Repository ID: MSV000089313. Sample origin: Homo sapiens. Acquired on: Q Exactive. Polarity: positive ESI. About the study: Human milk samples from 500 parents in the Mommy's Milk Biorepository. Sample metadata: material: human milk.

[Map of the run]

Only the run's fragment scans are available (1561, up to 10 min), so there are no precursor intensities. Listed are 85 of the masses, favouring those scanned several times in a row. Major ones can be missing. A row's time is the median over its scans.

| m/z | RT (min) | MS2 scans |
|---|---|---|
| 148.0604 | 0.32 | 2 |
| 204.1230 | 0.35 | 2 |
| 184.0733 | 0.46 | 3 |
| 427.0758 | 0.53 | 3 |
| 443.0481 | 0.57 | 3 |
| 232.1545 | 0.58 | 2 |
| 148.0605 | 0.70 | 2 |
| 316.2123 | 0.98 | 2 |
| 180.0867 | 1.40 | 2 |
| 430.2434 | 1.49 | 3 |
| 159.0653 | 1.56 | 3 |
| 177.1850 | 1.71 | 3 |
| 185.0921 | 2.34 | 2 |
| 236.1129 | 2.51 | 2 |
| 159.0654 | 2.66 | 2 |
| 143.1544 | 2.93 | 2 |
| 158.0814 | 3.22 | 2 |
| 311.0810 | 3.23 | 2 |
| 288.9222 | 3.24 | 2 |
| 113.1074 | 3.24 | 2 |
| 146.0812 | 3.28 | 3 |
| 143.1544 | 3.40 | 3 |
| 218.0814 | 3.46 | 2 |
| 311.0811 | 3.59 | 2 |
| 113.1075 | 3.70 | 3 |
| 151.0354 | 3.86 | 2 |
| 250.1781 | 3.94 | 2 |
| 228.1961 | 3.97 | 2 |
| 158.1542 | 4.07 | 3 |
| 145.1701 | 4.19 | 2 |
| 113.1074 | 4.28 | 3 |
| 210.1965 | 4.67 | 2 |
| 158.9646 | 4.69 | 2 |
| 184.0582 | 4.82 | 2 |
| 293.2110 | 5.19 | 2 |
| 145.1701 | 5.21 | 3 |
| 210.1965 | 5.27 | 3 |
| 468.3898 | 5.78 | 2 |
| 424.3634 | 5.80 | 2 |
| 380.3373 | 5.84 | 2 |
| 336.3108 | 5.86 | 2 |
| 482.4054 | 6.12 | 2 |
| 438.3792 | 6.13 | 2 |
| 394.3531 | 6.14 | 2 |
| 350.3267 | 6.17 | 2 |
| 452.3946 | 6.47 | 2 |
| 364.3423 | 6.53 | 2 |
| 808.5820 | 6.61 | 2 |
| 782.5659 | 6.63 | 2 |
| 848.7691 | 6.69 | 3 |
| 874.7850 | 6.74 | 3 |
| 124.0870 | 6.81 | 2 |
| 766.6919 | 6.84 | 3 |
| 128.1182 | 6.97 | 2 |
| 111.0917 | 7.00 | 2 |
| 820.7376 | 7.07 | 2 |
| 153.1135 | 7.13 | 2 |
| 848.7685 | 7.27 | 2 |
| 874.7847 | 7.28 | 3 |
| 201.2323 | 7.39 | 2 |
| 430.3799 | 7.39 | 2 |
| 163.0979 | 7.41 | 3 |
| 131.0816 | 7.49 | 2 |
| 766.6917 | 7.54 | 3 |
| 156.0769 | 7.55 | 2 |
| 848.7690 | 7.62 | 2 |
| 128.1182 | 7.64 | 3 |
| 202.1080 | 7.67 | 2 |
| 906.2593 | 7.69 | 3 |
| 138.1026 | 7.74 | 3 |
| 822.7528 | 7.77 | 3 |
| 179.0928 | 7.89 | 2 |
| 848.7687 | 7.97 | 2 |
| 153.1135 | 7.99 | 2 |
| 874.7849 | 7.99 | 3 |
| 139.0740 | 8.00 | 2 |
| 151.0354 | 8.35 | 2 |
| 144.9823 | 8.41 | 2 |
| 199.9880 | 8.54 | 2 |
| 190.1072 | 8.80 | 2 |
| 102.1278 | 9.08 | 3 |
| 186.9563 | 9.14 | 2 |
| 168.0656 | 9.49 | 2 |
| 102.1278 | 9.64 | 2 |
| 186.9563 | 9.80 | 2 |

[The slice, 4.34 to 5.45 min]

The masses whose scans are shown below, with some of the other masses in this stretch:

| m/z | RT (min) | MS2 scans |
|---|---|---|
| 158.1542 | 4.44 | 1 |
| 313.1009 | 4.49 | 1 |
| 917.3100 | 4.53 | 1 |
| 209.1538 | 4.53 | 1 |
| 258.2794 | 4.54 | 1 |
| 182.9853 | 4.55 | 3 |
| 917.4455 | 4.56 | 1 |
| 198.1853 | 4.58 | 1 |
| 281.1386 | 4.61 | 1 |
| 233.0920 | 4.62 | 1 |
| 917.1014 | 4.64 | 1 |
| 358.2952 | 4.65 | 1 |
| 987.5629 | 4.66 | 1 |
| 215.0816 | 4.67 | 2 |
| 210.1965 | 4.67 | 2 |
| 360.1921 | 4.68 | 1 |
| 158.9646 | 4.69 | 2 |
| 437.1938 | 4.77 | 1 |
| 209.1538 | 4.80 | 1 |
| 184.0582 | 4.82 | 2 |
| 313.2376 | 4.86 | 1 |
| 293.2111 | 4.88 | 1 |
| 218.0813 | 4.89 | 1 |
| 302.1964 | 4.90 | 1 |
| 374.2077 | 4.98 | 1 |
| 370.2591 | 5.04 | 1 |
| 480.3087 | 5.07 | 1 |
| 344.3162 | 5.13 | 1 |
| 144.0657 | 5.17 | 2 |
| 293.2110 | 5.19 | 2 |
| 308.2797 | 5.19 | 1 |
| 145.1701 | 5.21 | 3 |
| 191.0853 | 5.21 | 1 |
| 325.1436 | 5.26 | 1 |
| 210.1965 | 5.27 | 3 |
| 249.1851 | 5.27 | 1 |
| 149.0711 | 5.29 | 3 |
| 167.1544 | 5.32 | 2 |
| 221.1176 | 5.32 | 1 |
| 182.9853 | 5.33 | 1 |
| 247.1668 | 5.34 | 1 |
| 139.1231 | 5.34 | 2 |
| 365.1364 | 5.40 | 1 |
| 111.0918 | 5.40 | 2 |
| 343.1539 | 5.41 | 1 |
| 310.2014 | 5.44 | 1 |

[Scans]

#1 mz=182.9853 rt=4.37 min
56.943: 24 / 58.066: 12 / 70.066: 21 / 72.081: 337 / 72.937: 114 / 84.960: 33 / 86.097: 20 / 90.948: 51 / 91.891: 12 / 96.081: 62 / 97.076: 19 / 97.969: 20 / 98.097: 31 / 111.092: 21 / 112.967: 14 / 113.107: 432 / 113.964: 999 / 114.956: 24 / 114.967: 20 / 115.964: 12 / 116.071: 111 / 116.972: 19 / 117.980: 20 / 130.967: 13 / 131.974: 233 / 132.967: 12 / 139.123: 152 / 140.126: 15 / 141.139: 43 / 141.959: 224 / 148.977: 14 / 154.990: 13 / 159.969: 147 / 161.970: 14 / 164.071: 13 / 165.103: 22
Reads as inorganic or metal-containing ion.

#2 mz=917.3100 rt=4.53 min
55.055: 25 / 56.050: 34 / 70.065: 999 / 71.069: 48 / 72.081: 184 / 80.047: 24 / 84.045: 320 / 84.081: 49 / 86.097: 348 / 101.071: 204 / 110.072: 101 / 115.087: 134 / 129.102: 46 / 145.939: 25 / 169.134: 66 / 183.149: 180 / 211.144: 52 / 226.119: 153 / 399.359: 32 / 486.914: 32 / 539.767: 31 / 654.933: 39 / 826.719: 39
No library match. Formula: undetermined. Small ions: 169.134 C9H17N2O+, 115.087 C5H11N2O+, 110.072 C5H8N3+, 101.071 C4H9N2O+, 86.097 C5H12N+, 84.045 C4H6NO+, 72.081 C4H10N+, 70.065 C4H8N+. Commonly read as 86.097 (leucine or isoleucine immonium), 84.045 (glutamate or glutamine fragment), 70.065 (proline immonium), though other structures fit.

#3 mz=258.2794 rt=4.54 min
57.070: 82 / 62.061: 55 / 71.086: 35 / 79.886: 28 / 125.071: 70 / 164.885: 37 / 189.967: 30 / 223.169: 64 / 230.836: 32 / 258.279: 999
Best ion formula, uncertain: C16H36NO+.

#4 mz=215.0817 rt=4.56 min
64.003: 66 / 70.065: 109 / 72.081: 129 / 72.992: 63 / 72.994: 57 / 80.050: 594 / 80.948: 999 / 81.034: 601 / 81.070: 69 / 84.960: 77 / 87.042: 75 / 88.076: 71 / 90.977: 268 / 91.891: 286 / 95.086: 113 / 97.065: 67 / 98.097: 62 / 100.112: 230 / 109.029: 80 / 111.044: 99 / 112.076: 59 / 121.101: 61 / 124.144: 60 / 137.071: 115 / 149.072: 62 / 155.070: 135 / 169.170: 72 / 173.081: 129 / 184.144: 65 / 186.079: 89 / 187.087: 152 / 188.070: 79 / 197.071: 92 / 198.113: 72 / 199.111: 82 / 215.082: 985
Best ion formula, uncertain: C12H11N2O2+. Another ion of the same compound would help confirm this.

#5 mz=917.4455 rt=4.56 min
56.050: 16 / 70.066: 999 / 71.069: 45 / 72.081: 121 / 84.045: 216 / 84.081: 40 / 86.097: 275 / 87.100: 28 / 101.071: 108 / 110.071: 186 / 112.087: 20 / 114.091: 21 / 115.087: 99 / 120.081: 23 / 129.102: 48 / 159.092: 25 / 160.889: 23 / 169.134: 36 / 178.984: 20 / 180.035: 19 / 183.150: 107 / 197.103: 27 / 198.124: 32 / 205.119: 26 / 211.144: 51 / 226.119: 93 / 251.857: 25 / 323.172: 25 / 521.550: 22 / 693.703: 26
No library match. Formula: undetermined. Small ions: 115.087 C5H11N2O+, 110.071 C5H8N3+, 101.071 C4H9N2O+, 86.097 C5H12N+, 84.045 C4H6NO+, 72.081 C4H10N+, 70.066 C4H8N+. Commonly read as 110.071 (histidine immonium), 86.097 (leucine or isoleucine immonium), 84.045 (glutamate or glutamine fragment), though other structures fit.

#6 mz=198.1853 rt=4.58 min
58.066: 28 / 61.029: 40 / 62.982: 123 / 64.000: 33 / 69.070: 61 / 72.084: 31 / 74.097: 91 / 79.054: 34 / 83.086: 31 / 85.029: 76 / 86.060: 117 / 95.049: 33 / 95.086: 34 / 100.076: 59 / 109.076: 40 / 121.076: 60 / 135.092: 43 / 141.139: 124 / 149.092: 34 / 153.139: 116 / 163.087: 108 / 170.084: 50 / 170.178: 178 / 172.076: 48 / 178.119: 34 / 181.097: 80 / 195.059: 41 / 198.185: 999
Ion C12H24NO+, likely [M+H]+ of C12H23NO; structure open.

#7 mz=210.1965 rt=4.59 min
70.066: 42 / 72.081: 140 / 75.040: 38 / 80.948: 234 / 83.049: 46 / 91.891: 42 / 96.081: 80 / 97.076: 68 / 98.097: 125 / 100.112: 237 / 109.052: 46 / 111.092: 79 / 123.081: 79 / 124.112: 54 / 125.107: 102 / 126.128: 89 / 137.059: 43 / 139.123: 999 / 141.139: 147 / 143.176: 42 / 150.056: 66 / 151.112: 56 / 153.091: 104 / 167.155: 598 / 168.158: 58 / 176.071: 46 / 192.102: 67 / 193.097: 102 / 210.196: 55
Best ion formula, uncertain: C12H24N3+.
Assigned peaks:
  210.196 = precursor
  167.155 = C10H19N2+
  141.139 = C8H17N2+
  139.123 = C8H15N2+
  126.128 = C8H16N+
  125.107 = C7H13N2+
  124.112 = C8H14N+
  111.092 = C6H11N2+
  100.112 = C6H14N+
  98.097 = C6H12N+
  97.076 = C5H9N2+
  96.081 = C6H10N+
  72.081 = C4H10N+
  70.066 = C4H8N+

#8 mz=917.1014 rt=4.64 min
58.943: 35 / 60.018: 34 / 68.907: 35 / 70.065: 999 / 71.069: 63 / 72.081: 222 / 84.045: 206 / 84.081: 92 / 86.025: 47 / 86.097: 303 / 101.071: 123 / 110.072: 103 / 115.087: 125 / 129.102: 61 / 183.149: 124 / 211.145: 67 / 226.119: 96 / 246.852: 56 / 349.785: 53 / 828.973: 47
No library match. Formula: undetermined. Small ions: 129.102 C6H13N2O+, 115.087 C5H11N2O+, 110.072 C5H8N3+, 101.071 C4H9N2O+, 86.097 C5H12N+, 84.081 C5H10N+, 84.045 C4H6NO+, 72.081 C4H10N+, 70.065 C4H8N+. Commonly read as 86.097 (leucine or isoleucine immonium), 84.045 (glutamate or glutamine fragment), 70.065 (proline immonium), though other structures fit.

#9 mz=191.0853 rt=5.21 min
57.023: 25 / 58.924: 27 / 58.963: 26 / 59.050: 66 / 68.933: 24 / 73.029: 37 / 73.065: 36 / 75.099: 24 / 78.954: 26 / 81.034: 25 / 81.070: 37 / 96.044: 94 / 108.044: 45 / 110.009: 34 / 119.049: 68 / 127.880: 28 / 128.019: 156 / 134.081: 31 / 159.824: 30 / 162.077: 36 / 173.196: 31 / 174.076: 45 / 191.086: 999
Possibly a dimer of the ion at 96.044. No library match. Formula: undetermined. Small ions: 81.070 C6H9+, 73.065 C4H9O+, 73.029 C3H5O2+, 59.050 C3H7O+.

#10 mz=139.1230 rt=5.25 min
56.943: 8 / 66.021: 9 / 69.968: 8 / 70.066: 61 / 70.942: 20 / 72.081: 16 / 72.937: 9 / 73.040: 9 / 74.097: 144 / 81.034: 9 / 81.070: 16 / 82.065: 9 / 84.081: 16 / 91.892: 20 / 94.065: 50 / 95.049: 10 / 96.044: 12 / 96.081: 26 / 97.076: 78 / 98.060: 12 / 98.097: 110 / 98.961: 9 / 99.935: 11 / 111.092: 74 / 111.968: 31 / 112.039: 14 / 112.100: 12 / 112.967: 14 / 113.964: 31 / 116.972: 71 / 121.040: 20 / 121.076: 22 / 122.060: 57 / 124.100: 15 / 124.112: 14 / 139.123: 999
Best ion formula, uncertain: C8H15N2+.
Assigned peaks:
  139.123 = precursor
  111.092 = C6H11N2+
  98.097 = C6H12N+
  97.076 = C5H9N2+
  96.081 = C6H10N+
  94.065 = C6H8N+
  84.081 = C5H10N+
  82.065 = C5H8N+
  81.070 = C6H9+
  74.097 = C4H12N+
  72.081 = C4H10N+
  70.066 = C4H8N+

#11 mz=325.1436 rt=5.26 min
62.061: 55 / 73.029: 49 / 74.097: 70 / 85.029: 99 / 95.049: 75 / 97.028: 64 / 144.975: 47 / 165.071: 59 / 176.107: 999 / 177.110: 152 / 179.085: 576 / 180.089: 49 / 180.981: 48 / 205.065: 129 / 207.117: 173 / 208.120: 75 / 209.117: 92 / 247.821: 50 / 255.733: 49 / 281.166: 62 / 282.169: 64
Best ion formula, uncertain: C20H21O4+. A better scan would help confirm this.

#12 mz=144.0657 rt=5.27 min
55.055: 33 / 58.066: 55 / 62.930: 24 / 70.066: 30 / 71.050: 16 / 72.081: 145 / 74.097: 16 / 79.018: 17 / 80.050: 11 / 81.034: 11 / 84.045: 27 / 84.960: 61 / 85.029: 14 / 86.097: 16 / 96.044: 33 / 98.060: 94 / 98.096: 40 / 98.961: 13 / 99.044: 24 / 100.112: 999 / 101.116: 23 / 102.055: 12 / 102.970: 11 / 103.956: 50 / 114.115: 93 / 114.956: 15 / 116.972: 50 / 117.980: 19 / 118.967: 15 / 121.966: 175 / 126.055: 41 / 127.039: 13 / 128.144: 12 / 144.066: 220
Composition C6H10NO3+; not identified further. Another ion of the same compound would help confirm this. Some main peaks are unassigned, so the spectrum may be mixed.

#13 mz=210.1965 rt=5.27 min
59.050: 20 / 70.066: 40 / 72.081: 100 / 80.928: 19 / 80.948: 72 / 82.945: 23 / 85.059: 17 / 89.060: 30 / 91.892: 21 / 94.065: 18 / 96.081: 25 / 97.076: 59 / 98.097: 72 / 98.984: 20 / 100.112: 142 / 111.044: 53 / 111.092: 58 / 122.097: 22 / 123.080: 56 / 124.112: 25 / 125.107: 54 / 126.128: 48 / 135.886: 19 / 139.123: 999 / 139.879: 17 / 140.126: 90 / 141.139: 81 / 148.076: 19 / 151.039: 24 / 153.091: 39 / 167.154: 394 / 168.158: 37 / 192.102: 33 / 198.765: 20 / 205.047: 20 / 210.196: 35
Best ion formula, uncertain: C12H24N3+.
Assigned peaks:
  210.196 = precursor
  167.154 = C10H19N2+
  141.139 = C8H17N2+
  139.123 = C8H15N2+
  126.128 = C8H16N+
  125.107 = C7H13N2+
  111.092 = C6H11N2+
  100.112 = C6H14N+
  98.097 = C6H12N+
  97.076 = C5H9N2+
  72.081 = C4H10N+
  70.066 = C4H8N+

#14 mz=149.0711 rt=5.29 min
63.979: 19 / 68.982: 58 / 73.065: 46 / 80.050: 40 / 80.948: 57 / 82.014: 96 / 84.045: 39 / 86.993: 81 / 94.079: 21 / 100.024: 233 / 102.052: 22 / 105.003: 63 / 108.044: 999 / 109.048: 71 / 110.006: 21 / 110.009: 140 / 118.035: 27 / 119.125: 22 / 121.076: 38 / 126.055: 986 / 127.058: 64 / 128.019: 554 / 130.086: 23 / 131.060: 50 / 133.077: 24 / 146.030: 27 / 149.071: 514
Composition C8H9N2O+; not identified further. Some main peaks are unassigned, so the spectrum may be mixed.

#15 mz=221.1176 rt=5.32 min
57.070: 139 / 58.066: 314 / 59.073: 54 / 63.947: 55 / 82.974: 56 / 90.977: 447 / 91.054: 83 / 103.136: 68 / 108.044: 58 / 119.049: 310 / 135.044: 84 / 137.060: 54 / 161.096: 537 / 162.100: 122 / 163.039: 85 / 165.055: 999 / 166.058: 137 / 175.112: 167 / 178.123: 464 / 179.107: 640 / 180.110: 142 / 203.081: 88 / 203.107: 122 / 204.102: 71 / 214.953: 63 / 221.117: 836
Ion C13H17O3+, likely [M+H]+ of C13H16O3; structure open.
Assigned peaks:
  221.117 = precursor
  203.107 = C13H15O2+
  179.107 = C11H15O2+
  175.112 = C12H15O+
  165.055 = C9H9O3+
  163.039 = C9H7O3+
  161.096 = C11H13O+
  137.060 = C8H9O2+
  135.044 = C8H7O2+
  119.049 = C8H7O+
  91.054 = C7H7+
  57.070 = C4H9+
Ranked candidates for C13H16O3 [M+H]+:
  1-(5-Acetyl-2-hydroxyphenyl)-3-methylbutan-1-one, CC(=O)c1ccc(O)c(C(=O)CC(C)C)c1 0.11
  7-tert-butyl-1-oxaspiro[4.5]deca-6,9-diene-2,8-dione, CC(C)(C)C1=CC2(C=CC1=O)CCC(=O)O2 0.03
  other 0.86

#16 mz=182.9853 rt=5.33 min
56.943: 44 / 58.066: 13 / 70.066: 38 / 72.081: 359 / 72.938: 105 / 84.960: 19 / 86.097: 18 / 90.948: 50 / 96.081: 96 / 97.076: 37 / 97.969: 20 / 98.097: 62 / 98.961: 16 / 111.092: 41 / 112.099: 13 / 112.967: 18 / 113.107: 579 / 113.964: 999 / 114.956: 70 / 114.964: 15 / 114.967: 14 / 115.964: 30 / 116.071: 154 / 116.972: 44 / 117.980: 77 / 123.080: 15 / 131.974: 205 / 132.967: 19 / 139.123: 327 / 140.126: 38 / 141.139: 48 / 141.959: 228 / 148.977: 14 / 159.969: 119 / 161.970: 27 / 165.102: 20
Reads as inorganic or metal-containing ion.

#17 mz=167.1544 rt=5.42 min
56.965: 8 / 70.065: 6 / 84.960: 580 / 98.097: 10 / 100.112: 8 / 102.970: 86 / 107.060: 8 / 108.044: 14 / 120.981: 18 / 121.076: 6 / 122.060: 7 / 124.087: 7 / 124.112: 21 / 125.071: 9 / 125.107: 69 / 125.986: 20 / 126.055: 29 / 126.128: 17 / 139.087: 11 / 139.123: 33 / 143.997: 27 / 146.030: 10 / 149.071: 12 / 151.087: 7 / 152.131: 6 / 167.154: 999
Best ion formula, uncertain: C10H19N2+. Possibly formed in the source.

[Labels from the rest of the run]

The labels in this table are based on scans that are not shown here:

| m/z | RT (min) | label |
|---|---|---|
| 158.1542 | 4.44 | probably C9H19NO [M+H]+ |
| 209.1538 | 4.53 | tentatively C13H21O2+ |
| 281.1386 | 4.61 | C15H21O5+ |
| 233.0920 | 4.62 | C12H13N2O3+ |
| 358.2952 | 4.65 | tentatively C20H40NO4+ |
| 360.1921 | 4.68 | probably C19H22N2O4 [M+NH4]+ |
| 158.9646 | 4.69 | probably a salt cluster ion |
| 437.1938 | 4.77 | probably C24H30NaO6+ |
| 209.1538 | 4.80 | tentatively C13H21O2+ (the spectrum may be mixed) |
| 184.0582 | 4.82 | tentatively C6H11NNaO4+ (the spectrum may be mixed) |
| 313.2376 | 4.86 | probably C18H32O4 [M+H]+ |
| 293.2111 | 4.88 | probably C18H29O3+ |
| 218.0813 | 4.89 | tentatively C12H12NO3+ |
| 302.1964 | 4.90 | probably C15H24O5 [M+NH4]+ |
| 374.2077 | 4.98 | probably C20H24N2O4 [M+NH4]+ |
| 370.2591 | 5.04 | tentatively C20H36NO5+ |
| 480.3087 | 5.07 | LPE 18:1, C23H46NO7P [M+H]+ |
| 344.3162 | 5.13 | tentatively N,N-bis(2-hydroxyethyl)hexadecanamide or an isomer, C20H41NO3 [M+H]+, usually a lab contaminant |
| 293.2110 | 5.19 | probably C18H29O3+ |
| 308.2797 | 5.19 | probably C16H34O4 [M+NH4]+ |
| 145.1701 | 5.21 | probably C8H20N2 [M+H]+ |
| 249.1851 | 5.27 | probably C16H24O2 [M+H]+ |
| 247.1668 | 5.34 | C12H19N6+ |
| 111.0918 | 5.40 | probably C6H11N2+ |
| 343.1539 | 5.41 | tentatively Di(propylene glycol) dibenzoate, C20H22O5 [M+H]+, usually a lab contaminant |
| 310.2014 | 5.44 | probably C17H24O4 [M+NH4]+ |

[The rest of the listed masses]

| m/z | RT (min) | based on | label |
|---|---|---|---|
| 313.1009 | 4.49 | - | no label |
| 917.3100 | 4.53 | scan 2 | no label |
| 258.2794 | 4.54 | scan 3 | tentatively C16H36NO+ |
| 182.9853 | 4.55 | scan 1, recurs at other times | probably an inorganic or metal-containing ion (perhaps background, or a peak's tail) |
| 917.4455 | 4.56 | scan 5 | no label |
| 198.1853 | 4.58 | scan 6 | probably C12H23NO [M+H]+ |
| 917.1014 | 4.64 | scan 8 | no label |
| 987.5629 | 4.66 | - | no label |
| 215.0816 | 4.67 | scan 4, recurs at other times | tentatively C12H11N2O2+ (perhaps background, or a peak's tail) |
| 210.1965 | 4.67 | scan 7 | tentatively C12H24N3+ |
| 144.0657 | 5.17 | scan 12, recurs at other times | probably C6H10NO3+ (the spectrum may be mixed) (perhaps background, or a peak's tail) |
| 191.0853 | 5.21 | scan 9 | no label |
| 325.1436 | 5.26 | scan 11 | tentatively C20H21O4+ |
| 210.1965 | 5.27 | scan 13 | tentatively C12H24N3+ |
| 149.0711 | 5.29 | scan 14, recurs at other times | probably C8H9N2O+ (the spectrum may be mixed) (perhaps background, or a peak's tail) |
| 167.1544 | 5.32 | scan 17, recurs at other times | tentatively C10H19N2+ (perhaps background, or a peak's tail) |
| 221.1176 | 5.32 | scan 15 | probably C13H16O3 [M+H]+ |
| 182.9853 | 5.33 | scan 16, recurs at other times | probably an inorganic or metal-containing ion (perhaps background, or a peak's tail) |
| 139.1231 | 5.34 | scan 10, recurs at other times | tentatively C8H15N2+ (perhaps background, or a peak's tail) |
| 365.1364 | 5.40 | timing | probably [M+Na]+ of the molecule that gives 343.1539 (tentatively Di(propylene glycol) dibenzoate), usually a lab contaminant |

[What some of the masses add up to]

- At 5.41 min, 2 masses probably come from one molecule, tentatively Di(propylene glycol) dibenzoate (C20H22O5), usually a lab contaminant: 343.1539 [M+H]+ and 365.1364 [M+Na]+.